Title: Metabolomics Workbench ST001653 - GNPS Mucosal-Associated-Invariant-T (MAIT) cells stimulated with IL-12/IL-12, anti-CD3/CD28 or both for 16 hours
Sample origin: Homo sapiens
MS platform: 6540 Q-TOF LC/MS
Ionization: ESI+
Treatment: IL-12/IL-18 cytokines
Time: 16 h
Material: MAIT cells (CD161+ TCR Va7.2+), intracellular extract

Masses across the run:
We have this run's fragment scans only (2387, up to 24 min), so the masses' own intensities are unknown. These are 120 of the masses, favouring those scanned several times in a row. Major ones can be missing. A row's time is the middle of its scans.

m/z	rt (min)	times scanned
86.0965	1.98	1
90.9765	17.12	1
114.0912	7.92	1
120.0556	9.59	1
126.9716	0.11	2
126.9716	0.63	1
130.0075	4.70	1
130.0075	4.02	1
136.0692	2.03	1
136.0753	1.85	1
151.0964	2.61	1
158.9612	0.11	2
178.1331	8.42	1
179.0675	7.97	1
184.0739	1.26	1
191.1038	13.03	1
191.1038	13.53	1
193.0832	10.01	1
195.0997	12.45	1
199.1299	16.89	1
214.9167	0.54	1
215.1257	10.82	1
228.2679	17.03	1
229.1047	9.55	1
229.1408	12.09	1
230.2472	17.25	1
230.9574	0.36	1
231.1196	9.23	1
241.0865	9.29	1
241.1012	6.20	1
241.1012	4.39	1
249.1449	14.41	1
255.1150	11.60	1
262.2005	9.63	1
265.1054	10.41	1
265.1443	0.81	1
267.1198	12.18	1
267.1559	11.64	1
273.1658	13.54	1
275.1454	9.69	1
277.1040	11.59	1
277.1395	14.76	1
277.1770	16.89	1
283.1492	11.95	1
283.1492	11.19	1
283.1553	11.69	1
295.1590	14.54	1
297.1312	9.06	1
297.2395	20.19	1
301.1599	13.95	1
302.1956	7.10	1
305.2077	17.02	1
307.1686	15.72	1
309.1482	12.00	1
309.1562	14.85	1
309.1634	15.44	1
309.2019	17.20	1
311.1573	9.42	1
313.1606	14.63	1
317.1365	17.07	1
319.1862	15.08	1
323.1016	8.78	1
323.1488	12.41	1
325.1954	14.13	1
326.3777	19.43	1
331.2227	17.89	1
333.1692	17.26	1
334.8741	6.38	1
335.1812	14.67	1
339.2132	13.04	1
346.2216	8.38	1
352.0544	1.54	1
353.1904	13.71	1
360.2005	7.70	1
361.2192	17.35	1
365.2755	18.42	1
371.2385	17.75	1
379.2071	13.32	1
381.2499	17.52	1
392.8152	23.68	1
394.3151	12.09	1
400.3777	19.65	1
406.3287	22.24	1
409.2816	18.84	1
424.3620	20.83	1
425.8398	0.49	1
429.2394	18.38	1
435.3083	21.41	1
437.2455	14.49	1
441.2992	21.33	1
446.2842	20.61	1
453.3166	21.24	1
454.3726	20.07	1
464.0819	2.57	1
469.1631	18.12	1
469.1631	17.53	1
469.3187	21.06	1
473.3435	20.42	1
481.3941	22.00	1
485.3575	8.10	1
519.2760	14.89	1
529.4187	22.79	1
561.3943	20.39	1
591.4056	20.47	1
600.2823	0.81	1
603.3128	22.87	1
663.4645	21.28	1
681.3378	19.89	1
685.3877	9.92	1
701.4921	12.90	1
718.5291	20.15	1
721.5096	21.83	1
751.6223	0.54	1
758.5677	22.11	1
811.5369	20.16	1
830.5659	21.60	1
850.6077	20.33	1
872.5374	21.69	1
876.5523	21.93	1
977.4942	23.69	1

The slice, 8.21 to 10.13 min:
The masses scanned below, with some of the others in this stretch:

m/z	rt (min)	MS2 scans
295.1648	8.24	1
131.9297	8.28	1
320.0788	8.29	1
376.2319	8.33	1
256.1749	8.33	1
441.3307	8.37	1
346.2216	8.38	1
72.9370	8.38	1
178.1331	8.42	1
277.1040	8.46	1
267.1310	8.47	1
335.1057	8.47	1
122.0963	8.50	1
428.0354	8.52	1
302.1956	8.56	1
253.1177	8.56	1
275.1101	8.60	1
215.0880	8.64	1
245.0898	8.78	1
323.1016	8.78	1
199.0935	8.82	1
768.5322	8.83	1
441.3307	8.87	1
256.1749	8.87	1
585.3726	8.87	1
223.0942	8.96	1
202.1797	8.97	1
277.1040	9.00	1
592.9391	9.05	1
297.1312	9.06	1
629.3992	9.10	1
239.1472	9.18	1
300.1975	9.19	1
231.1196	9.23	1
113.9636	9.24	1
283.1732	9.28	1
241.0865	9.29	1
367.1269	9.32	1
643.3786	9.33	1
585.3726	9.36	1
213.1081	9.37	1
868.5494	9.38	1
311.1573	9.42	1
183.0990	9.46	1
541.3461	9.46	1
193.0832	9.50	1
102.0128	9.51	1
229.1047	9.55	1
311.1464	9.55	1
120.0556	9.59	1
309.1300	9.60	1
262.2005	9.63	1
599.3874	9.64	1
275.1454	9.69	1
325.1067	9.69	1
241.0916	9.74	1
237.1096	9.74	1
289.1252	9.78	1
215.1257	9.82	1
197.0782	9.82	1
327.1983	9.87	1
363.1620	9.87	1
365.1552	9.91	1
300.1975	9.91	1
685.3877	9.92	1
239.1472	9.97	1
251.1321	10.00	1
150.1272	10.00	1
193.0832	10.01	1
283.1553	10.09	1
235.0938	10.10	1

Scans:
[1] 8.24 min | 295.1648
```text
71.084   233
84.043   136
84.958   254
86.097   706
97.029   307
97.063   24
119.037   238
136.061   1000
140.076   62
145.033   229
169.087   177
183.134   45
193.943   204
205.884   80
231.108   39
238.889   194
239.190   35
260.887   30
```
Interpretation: Tentative composition C15H23N2O4+. A better scan would help confirm this. Estimated probability 0.72.
Peak formulas, by exact mass: m/z 86.097 C5H12N+; m/z 97.029 C5H5O2+; m/z 119.037 C7H5NO+•; m/z 136.061 C4H10NO4+; m/z 169.087 C9H13O3+
Chance of each structure for C15H22N2O4 [M+H]+: H-Leu-Tyr-OH, CC(C)CC(N)C(=O)NC(Cc1ccc(O)cc1)C(=O)O, p=0.27; Ile-Tyr, CCC(C)C(N)C(=O)NC(Cc1ccc(O)cc1)C(=O)O, p=0.11; something else, p=0.62

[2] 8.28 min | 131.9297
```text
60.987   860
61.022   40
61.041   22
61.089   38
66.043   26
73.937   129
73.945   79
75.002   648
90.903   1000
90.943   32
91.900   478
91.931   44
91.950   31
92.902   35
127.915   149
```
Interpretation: Reads as inorganic or metal-containing ion. Estimated probability 0.80.

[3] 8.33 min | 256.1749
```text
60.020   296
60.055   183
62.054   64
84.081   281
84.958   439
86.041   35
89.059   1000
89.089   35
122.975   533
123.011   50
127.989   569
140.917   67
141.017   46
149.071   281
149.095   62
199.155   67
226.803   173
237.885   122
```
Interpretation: Tentative composition C10H26NO6+. A better scan would help confirm this. Much of the strong signal is not assigned to this ion.

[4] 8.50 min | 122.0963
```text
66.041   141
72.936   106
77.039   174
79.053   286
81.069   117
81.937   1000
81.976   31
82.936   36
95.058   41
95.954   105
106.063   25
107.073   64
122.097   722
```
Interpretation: Composition C8H12N+; not identified further. Much of the strong signal is not assigned to this ion.

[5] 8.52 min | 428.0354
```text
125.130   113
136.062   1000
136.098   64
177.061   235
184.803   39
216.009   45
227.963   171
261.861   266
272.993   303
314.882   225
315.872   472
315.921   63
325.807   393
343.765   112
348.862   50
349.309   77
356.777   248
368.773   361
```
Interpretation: Tentatively Adenosine 3',5'-diphosphate, Nc1ncnc2c1ncn2C1OC(COP(=O)(O)O)C(OP(=O)(O)O)C1O or a related isomer (C10H15N5O10P2, [M+H]+). Much of the strong signal is not assigned to this ion.

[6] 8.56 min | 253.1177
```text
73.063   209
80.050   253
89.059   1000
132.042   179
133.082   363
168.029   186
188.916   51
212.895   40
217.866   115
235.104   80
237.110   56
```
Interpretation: Tentative composition C12H17N2O4+. Estimated probability 0.69.
Peak formulas, by exact mass: m/z 80.050 C5H6N+; m/z 89.059 C4H9O2+; m/z 168.029 C7H6NO4+

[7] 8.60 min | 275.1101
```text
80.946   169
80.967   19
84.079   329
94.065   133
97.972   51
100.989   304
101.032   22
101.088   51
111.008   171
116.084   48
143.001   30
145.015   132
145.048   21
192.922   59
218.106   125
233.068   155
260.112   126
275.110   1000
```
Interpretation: Unassigned.

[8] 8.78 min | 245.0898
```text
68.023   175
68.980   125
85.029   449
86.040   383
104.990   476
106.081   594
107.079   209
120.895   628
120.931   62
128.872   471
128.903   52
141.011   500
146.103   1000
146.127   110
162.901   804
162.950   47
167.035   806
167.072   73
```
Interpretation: Unassigned.

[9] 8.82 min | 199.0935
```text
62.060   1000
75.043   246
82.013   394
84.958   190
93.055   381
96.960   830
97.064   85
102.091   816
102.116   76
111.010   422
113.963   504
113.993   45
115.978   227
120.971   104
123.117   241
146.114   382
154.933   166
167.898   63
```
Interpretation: No confident match or formula.

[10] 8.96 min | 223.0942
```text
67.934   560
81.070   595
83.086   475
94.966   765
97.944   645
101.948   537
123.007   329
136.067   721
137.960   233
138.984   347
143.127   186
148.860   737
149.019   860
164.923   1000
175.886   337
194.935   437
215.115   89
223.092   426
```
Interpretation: Losses from the precursor: HPO3 to 143.127.

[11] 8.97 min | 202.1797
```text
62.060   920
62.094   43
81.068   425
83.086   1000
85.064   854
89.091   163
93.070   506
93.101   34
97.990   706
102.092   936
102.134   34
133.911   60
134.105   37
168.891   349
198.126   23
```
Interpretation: Composition C11H24NO2+; not identified further. Estimated probability 0.99.
Peak formulas, by exact mass: m/z 62.060 C2H8NO+; m/z 83.086 C6H11+; m/z 85.064 C5H9O+; m/z 93.070 C7H9+; m/z 102.092 C5H12NO+
Chance of each structure for C11H23NO2 [M+H]+: 4-Hydroxy-1-(2-hydroxyethyl)-2,2,6,6-tetramethylpiperidine, CC1(C)CC(O)CC(C)(C)N1CCO, p=0.17; something else, p=0.83

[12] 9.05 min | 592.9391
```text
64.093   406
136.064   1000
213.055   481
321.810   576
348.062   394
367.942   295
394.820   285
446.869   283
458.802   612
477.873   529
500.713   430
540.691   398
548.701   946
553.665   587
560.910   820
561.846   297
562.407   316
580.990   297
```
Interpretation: Reads as inorganic or metal-containing ion. Estimated probability 0.65.

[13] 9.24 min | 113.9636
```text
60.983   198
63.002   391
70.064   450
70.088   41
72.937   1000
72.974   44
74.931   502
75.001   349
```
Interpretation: Reads as inorganic or metal-containing ion. A better scan would help confirm this. Estimated probability 0.77.

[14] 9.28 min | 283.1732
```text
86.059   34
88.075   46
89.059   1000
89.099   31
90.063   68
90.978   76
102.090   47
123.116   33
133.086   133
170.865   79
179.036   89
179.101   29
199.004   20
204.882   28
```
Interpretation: Candidate ion formulas, none certain: C12H27O7+ 0.11.

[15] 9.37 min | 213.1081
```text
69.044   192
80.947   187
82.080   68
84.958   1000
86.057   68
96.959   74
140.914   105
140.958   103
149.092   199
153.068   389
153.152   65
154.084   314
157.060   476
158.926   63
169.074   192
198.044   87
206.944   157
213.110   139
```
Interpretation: Losses from the precursor: CH2O2 + H2O to 149.092.

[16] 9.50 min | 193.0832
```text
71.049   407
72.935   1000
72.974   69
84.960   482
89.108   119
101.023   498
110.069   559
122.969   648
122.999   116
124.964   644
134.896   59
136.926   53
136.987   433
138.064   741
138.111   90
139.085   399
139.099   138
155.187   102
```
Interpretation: Unknown.

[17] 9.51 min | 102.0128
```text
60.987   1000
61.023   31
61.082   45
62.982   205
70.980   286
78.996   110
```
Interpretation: Reads as inorganic or metal-containing ion. Estimated probability 0.80.

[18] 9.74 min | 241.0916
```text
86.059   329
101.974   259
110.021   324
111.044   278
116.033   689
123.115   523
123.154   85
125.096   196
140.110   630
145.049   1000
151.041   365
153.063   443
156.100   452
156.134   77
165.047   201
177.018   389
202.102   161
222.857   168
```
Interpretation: Not annotated.

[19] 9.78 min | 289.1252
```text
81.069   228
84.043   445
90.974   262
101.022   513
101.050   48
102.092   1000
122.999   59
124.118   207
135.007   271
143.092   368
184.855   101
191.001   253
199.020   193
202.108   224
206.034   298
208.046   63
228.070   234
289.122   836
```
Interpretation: Unknown.

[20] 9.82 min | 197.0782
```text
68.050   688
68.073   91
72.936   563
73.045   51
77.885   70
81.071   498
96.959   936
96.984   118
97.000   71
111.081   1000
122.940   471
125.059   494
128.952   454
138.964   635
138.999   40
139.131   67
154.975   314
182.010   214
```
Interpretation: Tentative composition C8H14NaO4+. A better scan would help confirm this. Much of the strong signal is not assigned to this ion.

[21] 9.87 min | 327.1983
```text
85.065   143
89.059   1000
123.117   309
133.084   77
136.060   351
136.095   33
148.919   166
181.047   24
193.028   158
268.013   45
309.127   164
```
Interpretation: Tentatively Dodecylbenzenesulfonic acid, CCCCCCCCCCCCc1ccc(S(=O)(=O)O)cc1 or a related isomer (C18H30O3S, [M+H]+). Estimated probability 0.67.
Peak formulas, by exact mass: m/z 85.065 C5H9O+; m/z 123.117 C9H15+
Chance of each structure for C18H30O3S [M+H]+: Dodecylbenzenesulfonic acid, CCCCCCCCCCCCc1ccc(S(=O)(=O)O)cc1, p=0.44; 2-dodecylbenzenesulfonic acid, CCCCCCCCCCCCc1ccccc1S(=O)(=O)O, p=0.08; 4-dodecan-3-ylbenzenesulfonic acid, CCCCCCCCCC(CC)c1ccc(S(=O)(=O)O)cc1, p=0.03; something else, p=0.45

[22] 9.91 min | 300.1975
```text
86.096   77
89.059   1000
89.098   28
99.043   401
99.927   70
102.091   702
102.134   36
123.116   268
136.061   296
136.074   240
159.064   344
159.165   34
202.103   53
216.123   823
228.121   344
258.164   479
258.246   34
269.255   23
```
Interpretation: Unknown.

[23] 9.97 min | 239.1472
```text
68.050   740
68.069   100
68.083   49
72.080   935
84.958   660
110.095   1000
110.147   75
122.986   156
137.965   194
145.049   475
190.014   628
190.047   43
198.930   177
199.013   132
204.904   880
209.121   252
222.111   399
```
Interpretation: No confident match or formula.

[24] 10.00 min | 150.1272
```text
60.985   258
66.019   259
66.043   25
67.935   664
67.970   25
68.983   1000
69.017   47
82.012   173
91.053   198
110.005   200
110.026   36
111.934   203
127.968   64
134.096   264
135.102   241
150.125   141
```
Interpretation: Tentative composition C10H16N+. Much of the strong signal is not assigned to this ion.

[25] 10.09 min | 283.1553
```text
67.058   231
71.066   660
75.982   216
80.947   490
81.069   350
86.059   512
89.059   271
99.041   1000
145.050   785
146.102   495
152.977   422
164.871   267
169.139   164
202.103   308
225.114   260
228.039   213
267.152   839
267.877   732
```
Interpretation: No annotation.

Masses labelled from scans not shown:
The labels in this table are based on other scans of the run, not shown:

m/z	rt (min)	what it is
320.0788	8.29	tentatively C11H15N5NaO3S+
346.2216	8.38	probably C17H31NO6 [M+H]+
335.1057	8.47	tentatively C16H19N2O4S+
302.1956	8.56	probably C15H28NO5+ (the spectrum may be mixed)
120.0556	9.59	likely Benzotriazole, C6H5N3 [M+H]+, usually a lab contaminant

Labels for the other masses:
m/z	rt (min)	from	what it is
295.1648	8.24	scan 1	tentatively C15H23N2O4+
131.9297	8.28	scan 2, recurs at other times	probably an inorganic or metal-containing ion (perhaps background, or a peak's tail)
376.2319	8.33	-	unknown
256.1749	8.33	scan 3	tentatively C10H26NO6+ (the spectrum may be mixed)
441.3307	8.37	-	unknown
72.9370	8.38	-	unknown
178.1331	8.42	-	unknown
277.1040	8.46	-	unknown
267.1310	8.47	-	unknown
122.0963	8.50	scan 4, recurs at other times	probably C8H12N+ (the spectrum may be mixed) (perhaps background, or a peak's tail)
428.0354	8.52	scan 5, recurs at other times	tentatively Adenosine 3',5'-diphosphate or an isomer, C10H15N5O10P2 [M+H]+ (the spectrum may be mixed) (perhaps background, or a peak's tail)
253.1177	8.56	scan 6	tentatively C12H17N2O4+
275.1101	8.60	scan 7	unknown
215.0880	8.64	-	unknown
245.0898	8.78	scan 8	unknown
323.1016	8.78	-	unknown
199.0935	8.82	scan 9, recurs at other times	unknown (perhaps background, or a peak's tail)
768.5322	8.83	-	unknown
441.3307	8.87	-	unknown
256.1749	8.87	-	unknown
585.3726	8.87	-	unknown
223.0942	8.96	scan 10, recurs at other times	unknown (perhaps background, or a peak's tail)
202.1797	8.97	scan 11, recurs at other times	C11H24NO2+ (perhaps background, or a peak's tail)
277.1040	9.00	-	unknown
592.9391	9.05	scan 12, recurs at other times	probably an inorganic or metal-containing ion (perhaps background, or a peak's tail)
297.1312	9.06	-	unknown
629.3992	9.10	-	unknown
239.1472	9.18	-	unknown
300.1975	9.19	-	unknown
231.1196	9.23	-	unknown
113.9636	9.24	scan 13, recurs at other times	probably an inorganic or metal-containing ion (perhaps background, or a peak's tail)
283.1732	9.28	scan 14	unknown
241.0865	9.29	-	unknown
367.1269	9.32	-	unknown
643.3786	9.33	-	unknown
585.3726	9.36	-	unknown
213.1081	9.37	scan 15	unknown
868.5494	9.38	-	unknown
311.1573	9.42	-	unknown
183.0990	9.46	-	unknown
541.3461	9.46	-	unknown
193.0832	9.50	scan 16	unknown
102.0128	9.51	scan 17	probably an inorganic or metal-containing ion
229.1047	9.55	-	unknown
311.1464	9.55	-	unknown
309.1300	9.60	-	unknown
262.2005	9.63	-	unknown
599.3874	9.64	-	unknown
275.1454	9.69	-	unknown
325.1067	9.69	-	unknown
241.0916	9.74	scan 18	unknown
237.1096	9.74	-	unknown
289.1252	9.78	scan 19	unknown
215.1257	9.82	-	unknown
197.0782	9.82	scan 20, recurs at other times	tentatively C8H14NaO4+ (the spectrum may be mixed) (perhaps background, or a peak's tail)
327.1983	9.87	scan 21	tentatively Dodecylbenzenesulfonic acid or an isomer, C18H30O3S [M+H]+, usually a lab contaminant
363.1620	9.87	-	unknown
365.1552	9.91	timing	probably [M+K]+ of the molecule that gives 327.1983 (tentatively Dodecylbenzenesulfonic acid or an isomer), usually a lab contaminant
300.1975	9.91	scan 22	unknown
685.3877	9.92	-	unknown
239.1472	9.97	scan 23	unknown
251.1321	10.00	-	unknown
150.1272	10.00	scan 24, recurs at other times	tentatively C10H16N+ (the spectrum may be mixed) (perhaps background, or a peak's tail)
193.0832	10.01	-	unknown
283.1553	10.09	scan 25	unknown
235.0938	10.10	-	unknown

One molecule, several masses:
- At 9.87 min, 2 masses probably come from one molecule, tentatively Dodecylbenzenesulfonic acid or an isomer (C18H30O3S), usually a lab contaminant: 327.1983 [M+H]+ and 365.1552 [M+K]+.